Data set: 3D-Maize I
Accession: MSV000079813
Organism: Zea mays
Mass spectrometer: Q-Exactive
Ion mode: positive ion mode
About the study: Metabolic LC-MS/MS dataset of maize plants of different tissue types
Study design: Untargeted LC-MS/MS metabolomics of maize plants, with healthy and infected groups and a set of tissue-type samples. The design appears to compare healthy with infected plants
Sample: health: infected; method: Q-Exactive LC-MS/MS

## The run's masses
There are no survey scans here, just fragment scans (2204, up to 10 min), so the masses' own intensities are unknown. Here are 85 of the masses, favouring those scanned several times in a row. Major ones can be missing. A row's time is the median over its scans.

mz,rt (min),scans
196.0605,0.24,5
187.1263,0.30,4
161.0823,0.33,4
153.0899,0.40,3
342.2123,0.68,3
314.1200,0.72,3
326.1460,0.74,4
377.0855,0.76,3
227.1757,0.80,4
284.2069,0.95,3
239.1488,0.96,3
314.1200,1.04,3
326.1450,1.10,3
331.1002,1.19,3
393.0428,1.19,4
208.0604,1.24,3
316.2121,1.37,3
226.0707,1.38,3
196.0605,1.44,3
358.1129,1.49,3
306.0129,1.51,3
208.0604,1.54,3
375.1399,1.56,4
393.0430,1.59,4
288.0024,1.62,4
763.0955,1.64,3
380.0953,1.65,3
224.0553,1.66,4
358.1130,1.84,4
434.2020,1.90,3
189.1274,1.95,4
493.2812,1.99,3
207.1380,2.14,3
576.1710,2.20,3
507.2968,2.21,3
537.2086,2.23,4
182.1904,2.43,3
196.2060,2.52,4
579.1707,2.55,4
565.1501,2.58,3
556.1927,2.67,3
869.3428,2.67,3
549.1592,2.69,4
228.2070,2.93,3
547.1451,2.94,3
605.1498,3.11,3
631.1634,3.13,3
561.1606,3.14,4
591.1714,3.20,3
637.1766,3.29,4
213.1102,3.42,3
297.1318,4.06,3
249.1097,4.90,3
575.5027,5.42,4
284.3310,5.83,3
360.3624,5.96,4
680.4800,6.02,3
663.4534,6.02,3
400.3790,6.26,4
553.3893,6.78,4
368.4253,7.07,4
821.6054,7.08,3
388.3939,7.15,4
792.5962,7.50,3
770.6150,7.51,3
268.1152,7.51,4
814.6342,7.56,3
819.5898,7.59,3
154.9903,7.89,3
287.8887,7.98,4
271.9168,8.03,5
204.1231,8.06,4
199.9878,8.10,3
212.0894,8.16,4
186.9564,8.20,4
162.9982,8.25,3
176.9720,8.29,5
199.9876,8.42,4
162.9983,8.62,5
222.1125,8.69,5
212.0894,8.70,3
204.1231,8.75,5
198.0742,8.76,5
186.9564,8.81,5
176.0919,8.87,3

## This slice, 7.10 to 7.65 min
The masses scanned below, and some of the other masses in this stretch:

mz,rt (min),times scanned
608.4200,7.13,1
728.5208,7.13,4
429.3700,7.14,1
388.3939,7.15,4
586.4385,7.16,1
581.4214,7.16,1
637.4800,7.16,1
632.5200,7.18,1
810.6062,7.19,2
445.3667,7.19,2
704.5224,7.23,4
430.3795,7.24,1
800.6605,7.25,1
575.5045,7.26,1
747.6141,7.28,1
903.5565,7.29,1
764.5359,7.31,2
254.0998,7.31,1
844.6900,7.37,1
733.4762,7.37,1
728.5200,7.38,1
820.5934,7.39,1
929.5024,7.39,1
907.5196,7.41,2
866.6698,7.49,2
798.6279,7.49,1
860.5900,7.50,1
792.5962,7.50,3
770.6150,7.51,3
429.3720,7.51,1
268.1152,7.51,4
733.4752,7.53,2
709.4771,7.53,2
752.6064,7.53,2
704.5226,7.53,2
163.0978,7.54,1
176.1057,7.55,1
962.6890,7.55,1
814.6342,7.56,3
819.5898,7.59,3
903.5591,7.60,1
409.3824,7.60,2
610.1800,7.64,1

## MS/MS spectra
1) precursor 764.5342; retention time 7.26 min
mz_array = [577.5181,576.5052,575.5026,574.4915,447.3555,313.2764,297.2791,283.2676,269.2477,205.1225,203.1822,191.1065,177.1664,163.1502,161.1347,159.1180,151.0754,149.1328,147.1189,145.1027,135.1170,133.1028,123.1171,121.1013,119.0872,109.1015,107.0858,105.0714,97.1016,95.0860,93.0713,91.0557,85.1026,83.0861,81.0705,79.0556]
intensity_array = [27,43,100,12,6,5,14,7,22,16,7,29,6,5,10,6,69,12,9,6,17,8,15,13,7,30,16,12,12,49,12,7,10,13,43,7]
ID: Low-mass fragments fit 149.1328 C11H17+, 135.1170 C10H15+, 123.1171 C9H15+, 121.1013 C9H13+, 109.1015 C8H13+, 107.0858 C8H11+, 97.1016 C7H13+, 95.0860 C7H11+, 83.0861 C6H11+, 81.0705 C6H9+. No formula scored well. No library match.

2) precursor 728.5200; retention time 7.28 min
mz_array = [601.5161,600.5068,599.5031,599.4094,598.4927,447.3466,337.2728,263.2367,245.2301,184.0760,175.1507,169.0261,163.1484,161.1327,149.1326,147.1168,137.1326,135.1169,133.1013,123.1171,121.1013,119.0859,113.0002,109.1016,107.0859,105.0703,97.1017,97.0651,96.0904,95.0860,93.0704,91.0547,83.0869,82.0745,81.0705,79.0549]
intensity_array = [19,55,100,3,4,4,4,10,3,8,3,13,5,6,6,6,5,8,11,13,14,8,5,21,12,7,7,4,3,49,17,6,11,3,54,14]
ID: Likely CCCCCC=CCC=CCCCCCCCC(=O)OCC(COP(=O)(O)OC)OC(=O)CCCCCCCC=CCC=CCCCCC or a close isomer (C40H71O8P, [M+NH4]+). (p = 0.72).
Annotated peaks:
  79.0549 C6H7+
  81.0705 C6H9+
  91.0547 C7H7+
  93.0704 C7H9+
  95.0860 C7H11+
  97.1017 C7H13+
  105.0703 C8H9+
  107.0859 C8H11+
  109.1016 C8H13+
  113.0002 CH6O4P+
  119.0859 C9H11+
  121.1013 C9H13+
  123.1171 C9H15+
  133.1013 C10H13+
  135.1169 C10H15+
  137.1326 C10H17+
  147.1168 C11H15+
  149.1326 C11H17+
  161.1327 C12H17+
  163.1484 C12H19+
  169.0261 C4H10O5P+
  184.0760 C12H10NO+
  263.2367 C18H31O+
  337.2728 C21H37O3+
  599.5031 C39H67O4+

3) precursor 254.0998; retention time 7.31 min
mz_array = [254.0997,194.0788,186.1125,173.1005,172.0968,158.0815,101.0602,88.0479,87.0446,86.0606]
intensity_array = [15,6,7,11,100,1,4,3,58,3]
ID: [M+Na]+ of C10H17NO5; best candidate, uncertain: 2-[acetyl(2-acetyloxyethyl)amino]ethyl acetate, CC(=O)OCCN(CCOC(C)=O)C(C)=O. (p = 0.65). Likely class: Carboxylic acids and derivatives.
Chance of each structure for C10H17NO5 [M+Na]+:
  2-[acetyl(2-acetyloxyethyl)amino]ethyl acetate, CC(=O)OCCN(CCOC(C)=O)C(C)=O: 65%
  not listed: 35%
Annotated peaks:
  87.0446 C4H7O2+
  101.0602 C5H9O2+
  172.0968 C8H14NO3+ loss of C2H3NaO2
  186.1125 C9H16NO3+ loss of CHNaO2
  194.0788 C8H13NNaO3+ loss of C2H4O2
  254.0997 C10H17NNaO5+ precursor

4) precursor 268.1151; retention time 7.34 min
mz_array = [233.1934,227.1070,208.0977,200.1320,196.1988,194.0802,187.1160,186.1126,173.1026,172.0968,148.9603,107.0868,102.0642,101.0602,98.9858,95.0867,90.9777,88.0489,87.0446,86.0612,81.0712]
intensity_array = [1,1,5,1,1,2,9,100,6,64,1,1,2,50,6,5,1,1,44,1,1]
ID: Ion C11H19NNaO5+, likely [M+Na]+ of C11H19NO5; structure open. (p = 0.78). Likely class: Carboxylic acids and derivatives. Another ion of the same compound would help confirm this.
Annotated peaks:
  87.0446 C4H7O2+
  95.0867 C7H11+
  101.0602 C5H9O2+
  172.0968 C8H14NO3+ loss of C3H5NaO2
  186.1126 C9H16NO3+ loss of C2H3NaO2
  208.0977 C11H14NO3+

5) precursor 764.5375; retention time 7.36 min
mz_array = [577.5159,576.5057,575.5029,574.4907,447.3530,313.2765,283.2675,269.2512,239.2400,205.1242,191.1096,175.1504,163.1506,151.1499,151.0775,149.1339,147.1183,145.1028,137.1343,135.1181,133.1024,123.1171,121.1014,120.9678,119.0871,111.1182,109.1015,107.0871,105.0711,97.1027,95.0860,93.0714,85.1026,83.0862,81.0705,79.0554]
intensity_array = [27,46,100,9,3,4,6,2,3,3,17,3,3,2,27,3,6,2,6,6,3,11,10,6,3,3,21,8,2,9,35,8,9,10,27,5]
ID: Low-mass fragments fit 123.1171 C9H15+, 121.1014 C9H13+, 109.1015 C8H13+, 95.0860 C7H11+, 83.0862 C6H11+, 81.0705 C6H9+. No formula scored well. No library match.

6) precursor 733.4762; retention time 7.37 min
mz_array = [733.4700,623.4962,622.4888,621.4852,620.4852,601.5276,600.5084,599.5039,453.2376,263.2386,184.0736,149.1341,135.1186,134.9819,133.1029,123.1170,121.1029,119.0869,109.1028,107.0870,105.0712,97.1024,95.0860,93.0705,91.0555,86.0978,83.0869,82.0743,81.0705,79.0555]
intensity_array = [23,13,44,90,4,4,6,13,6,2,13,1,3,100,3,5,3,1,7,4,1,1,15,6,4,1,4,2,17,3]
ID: Tentatively CCCCCC=CCC=CCCCCCCCC(=O)OCC(COP(=O)(O)OC)OC(=O)CCCCCCCC=CCC=CCCCCC or a related isomer (C40H71O8P, [M+Na]+). A better scan would help confirm this. (p = 0.57).
Annotated peaks:
  81.0705 C6H9+
  93.0705 C7H9+
  95.0860 C7H11+
  123.1170 C9H15+
  134.9819 CH5NaO4P+
  453.2376 C22H39NaO6P+

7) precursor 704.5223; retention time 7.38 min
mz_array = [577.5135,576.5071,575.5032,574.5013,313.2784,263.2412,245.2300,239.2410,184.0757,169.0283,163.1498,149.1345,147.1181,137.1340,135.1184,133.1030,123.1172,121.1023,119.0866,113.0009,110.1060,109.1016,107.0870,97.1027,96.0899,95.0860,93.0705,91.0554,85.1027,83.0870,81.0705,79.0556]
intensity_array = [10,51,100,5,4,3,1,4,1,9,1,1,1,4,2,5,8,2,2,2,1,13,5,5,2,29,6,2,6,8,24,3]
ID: Ion C38H75NO8P+, likely [M+NH4]+ of C38H71O8P; structure open. (p = 0.97). Likely class: Glycerophospholipids.
Annotated peaks:
  81.0705 C6H9+
  93.0705 C7H9+
  95.0860 C7H11+
  109.1016 C8H13+
  123.1172 C9H15+
  575.5032 C37H67O4+

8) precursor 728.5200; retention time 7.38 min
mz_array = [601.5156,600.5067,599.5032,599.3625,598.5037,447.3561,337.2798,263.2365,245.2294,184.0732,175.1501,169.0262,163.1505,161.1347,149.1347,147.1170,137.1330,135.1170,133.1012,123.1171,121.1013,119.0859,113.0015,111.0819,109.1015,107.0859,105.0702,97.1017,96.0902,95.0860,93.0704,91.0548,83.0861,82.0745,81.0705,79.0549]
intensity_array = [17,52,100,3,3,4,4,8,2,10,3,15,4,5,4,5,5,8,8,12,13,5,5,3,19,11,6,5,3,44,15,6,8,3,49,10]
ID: Likely CCCCCC=CCC=CCCCCCCCC(=O)OCC(COP(=O)(O)OC)OC(=O)CCCCCCCC=CCC=CCCCCC or a close isomer (C40H71O8P, [M+NH4]+). (p = 0.72).
Annotated peaks:
  79.0549 C6H7+
  81.0705 C6H9+
  83.0861 C6H11+
  91.0548 C7H7+
  93.0704 C7H9+
  95.0860 C7H11+
  97.1017 C7H13+
  105.0702 C8H9+
  107.0859 C8H11+
  109.1015 C8H13+
  119.0859 C9H11+
  121.1013 C9H13+
  123.1171 C9H15+
  133.1012 C10H13+
  135.1170 C10H15+
  137.1330 C10H17+
  147.1170 C11H15+
  169.0262 C4H10O5P+
  184.0732 C5H15NO4P+
  263.2365 C18H31O+
  599.5032 C39H67O4+

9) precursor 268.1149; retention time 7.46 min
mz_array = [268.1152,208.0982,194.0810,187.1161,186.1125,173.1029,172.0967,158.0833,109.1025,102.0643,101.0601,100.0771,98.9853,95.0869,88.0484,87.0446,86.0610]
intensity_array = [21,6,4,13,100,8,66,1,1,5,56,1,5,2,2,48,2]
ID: Tentative composition C11H19NNaO5+. Another ion of the same compound would help confirm this. (p = 0.67).
Annotated peaks:
  87.0446 C4H7O2+
  101.0601 C5H9O2+
  172.0967 C8H14NO3+ loss of C3H5NaO2
  186.1125 C9H16NO3+ loss of C2H3NaO2
  194.0810 C10H12NO3+
  268.1152 C11H19NNaO5+ precursor

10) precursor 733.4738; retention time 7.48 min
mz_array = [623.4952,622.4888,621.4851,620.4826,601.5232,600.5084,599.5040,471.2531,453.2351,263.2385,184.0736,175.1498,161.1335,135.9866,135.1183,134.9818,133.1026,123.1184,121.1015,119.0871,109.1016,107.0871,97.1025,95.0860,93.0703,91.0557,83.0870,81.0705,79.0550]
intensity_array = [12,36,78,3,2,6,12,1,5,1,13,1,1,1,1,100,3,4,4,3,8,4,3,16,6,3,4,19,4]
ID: Tentatively CCCCCC=CCC=CCCCCCCCC(=O)OCC(COP(=O)(O)OC)OC(=O)CCCCCCCC=CCC=CCCCCC or a related isomer (C40H71O8P, [M+Na]+). A better scan would help confirm this. (p = 0.53).
Annotated peaks:
  79.0550 C6H7+
  81.0705 C6H9+
  93.0703 C7H9+
  95.0860 C7H11+
  109.1016 C8H13+
  121.1015 C9H13+
  134.9818 CH5NaO4P+

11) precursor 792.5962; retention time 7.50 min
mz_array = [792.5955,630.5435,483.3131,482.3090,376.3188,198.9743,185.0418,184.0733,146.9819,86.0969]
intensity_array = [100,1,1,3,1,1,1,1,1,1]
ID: Losses from the precursor: C6H10O5 to 630.5435. Low-mass fragments fit 86.0969 C5H12N+. No formula scored well. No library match.

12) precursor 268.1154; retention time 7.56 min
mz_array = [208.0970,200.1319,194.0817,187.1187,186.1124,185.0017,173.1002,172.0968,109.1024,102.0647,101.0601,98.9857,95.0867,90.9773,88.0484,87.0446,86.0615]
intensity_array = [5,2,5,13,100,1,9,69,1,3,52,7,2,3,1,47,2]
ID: Ion C11H19NNaO5+, likely [M+Na]+ of C11H19NO5; structure open. (p = 0.81). Likely class: Carboxylic acids and derivatives. Another ion of the same compound would help confirm this.
Annotated peaks:
  87.0446 C4H7O2+
  101.0601 C5H9O2+
  172.0968 C8H14NO3+ loss of C3H5NaO2
  186.1124 C9H16NO3+ loss of C2H3NaO2
  194.0817 C10H12NO3+
  208.0970 C11H14NO3+

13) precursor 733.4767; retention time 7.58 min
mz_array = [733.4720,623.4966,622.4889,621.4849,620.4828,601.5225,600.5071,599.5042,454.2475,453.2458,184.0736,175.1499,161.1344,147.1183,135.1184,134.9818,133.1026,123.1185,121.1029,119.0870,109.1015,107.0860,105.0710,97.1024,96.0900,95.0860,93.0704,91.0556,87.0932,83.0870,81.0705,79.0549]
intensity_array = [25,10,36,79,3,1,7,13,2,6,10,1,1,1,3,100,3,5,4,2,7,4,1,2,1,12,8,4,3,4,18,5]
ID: Tentatively CCCCCC=CCC=CCCCCCCCC(=O)OCC(COP(=O)(O)OC)OC(=O)CCCCCCCC=CCC=CCCCCC or a related isomer (C40H71O8P, [M+Na]+). A better scan would help confirm this. (p = 0.57).
Annotated peaks:
  79.0549 C6H7+
  81.0705 C6H9+
  93.0704 C7H9+
  95.0860 C7H11+
  107.0860 C8H11+
  109.1015 C8H13+
  134.9818 CH5NaO4P+
  733.4720 C40H71NaO8P+ precursor

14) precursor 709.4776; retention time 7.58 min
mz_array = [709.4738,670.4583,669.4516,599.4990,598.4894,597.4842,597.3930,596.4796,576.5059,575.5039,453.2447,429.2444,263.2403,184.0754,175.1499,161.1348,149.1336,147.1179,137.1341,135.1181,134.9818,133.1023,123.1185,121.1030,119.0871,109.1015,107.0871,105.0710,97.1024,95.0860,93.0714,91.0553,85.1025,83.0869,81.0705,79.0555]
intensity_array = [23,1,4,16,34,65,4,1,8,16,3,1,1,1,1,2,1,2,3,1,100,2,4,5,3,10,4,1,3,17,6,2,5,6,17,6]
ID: Ion C38H71NaO8P+, likely [M+Na]+ of C38H71O8P; structure open. (p = 0.93). Likely class: Glycerophospholipids.
Annotated peaks:
  81.0705 C6H9+
  95.0860 C7H11+
  109.1015 C8H13+
  134.9818 CH5NaO4P+
  599.4990 C37H68NaO4+
  709.4738 C38H71NaO8P+ precursor

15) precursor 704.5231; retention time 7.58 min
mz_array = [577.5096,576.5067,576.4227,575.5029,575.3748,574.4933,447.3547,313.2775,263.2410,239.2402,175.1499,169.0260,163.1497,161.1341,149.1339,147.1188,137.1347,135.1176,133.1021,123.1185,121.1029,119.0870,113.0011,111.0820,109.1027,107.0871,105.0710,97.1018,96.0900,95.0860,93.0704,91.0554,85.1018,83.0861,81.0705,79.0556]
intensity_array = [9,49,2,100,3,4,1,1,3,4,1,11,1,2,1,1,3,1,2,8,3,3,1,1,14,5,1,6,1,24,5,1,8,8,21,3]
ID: Ion C38H75NO8P+, likely [M+NH4]+ of C38H71O8P; structure open. (p = 0.97). Likely class: Glycerophospholipids.
Annotated peaks:
  81.0705 C6H9+
  83.0861 C6H11+
  85.1018 C6H13+
  93.0704 C7H9+
  95.0860 C7H11+
  97.1018 C7H13+
  169.0260 C4H10O5P+
  575.5029 C37H67O4+

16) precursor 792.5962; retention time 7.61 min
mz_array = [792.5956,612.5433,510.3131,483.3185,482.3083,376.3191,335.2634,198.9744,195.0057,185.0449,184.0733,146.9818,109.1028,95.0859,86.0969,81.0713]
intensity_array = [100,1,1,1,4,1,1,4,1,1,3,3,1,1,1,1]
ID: Low-mass fragments fit 95.0859 C7H11+, 86.0969 C5H12N+. No formula scored well. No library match.

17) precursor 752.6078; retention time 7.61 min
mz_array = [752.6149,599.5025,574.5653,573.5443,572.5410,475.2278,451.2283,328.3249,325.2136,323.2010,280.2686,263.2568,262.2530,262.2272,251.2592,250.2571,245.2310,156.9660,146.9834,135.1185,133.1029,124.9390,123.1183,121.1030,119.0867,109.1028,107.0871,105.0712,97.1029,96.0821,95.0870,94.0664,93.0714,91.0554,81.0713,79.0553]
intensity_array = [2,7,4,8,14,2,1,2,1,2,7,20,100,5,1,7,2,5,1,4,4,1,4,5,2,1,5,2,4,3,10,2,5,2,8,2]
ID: Tentative composition C44H82NO8+. A better scan would help confirm this. (p = 0.73).
Annotated peaks:
  262.2530 C18H32N+
  572.5410 C38H70NO2+
  573.5443 C35H73O5+

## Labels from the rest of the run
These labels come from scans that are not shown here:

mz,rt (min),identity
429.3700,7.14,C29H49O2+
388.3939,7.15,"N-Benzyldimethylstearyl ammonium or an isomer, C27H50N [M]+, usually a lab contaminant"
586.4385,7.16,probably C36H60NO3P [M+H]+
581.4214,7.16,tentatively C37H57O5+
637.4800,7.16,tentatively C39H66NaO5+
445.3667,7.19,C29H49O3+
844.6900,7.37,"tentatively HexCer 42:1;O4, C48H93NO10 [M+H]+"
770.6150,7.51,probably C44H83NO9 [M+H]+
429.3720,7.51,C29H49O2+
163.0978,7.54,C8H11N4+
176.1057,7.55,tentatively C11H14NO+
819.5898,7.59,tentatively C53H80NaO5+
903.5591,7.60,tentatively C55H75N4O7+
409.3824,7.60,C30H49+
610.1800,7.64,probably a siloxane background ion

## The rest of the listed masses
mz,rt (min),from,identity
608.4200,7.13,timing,probably [M+Na]+ of the molecule that gives 586.4385 (C36H60NO3P)
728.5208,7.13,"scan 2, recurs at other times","likely CCCCCC=CCC=CCCCCCCCC(=O)OCC(COP(=O)(O)OC)OC(=O)CCCCCCCC=CCC=CCCCCC or an isomer, C40H71O8P [M+NH4]+ (perhaps background, or a peak's tail)"
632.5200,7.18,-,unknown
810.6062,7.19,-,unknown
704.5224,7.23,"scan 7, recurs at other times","probably C38H71O8P [M+NH4]+ (perhaps background, or a peak's tail)"
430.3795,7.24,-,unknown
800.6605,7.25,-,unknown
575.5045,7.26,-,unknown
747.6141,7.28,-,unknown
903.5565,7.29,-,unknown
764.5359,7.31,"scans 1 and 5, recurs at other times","unknown (perhaps background, or a peak's tail)"
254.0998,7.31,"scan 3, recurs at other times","tentatively 2-[acetyl(2-acetyloxyethyl)amino]ethyl acetate, C10H17NO5 [M+Na]+, usually a lab contaminant (perhaps background, or a peak's tail)"
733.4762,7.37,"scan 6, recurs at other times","tentatively CCCCCC=CCC=CCCCCCCCC(=O)OCC(COP(=O)(O)OC)OC(=O)CCCCCCCC=CCC=CCCCCC or an isomer, C40H71O8P [M+Na]+ (perhaps background, or a peak's tail)"
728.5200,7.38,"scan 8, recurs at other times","likely CCCCCC=CCC=CCCCCCCCC(=O)OCC(COP(=O)(O)OC)OC(=O)CCCCCCCC=CCC=CCCCCC or an isomer, C40H71O8P [M+NH4]+ (perhaps background, or a peak's tail)"
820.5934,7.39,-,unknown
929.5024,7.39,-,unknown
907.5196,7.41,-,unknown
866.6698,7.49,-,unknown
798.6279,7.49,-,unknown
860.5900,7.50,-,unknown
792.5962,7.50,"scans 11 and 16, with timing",probably [M+Na]+ of the molecule that gives 770.6150 (C44H83NO9)
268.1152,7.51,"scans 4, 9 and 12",probably C11H19NO5 [M+Na]+
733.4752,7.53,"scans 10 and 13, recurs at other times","tentatively CCCCCC=CCC=CCCCCCCCC(=O)OCC(COP(=O)(O)OC)OC(=O)CCCCCCCC=CCC=CCCCCC or an isomer, C40H71O8P [M+Na]+ (perhaps background, or a peak's tail)"
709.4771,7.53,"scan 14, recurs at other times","probably C38H71O8P [M+Na]+ (perhaps background, or a peak's tail)"
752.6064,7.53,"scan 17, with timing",probably [M+H-H2O]+ of the molecule that gives 770.6150 (C44H83NO9)
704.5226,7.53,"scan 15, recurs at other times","probably C38H71O8P [M+NH4]+ (perhaps background, or a peak's tail)"
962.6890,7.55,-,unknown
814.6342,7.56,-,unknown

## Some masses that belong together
- At 7.16 min, 2 masses probably come from one molecule, C36H60NO3P: 586.4385 [M+H]+ and 608.4200 [M+Na]+.
- At 7.51 min, 3 masses probably come from one molecule, C44H83NO9: 770.6150 [M+H]+, 792.5962 [M+Na]+ and 752.6064 [M+H-H2O]+.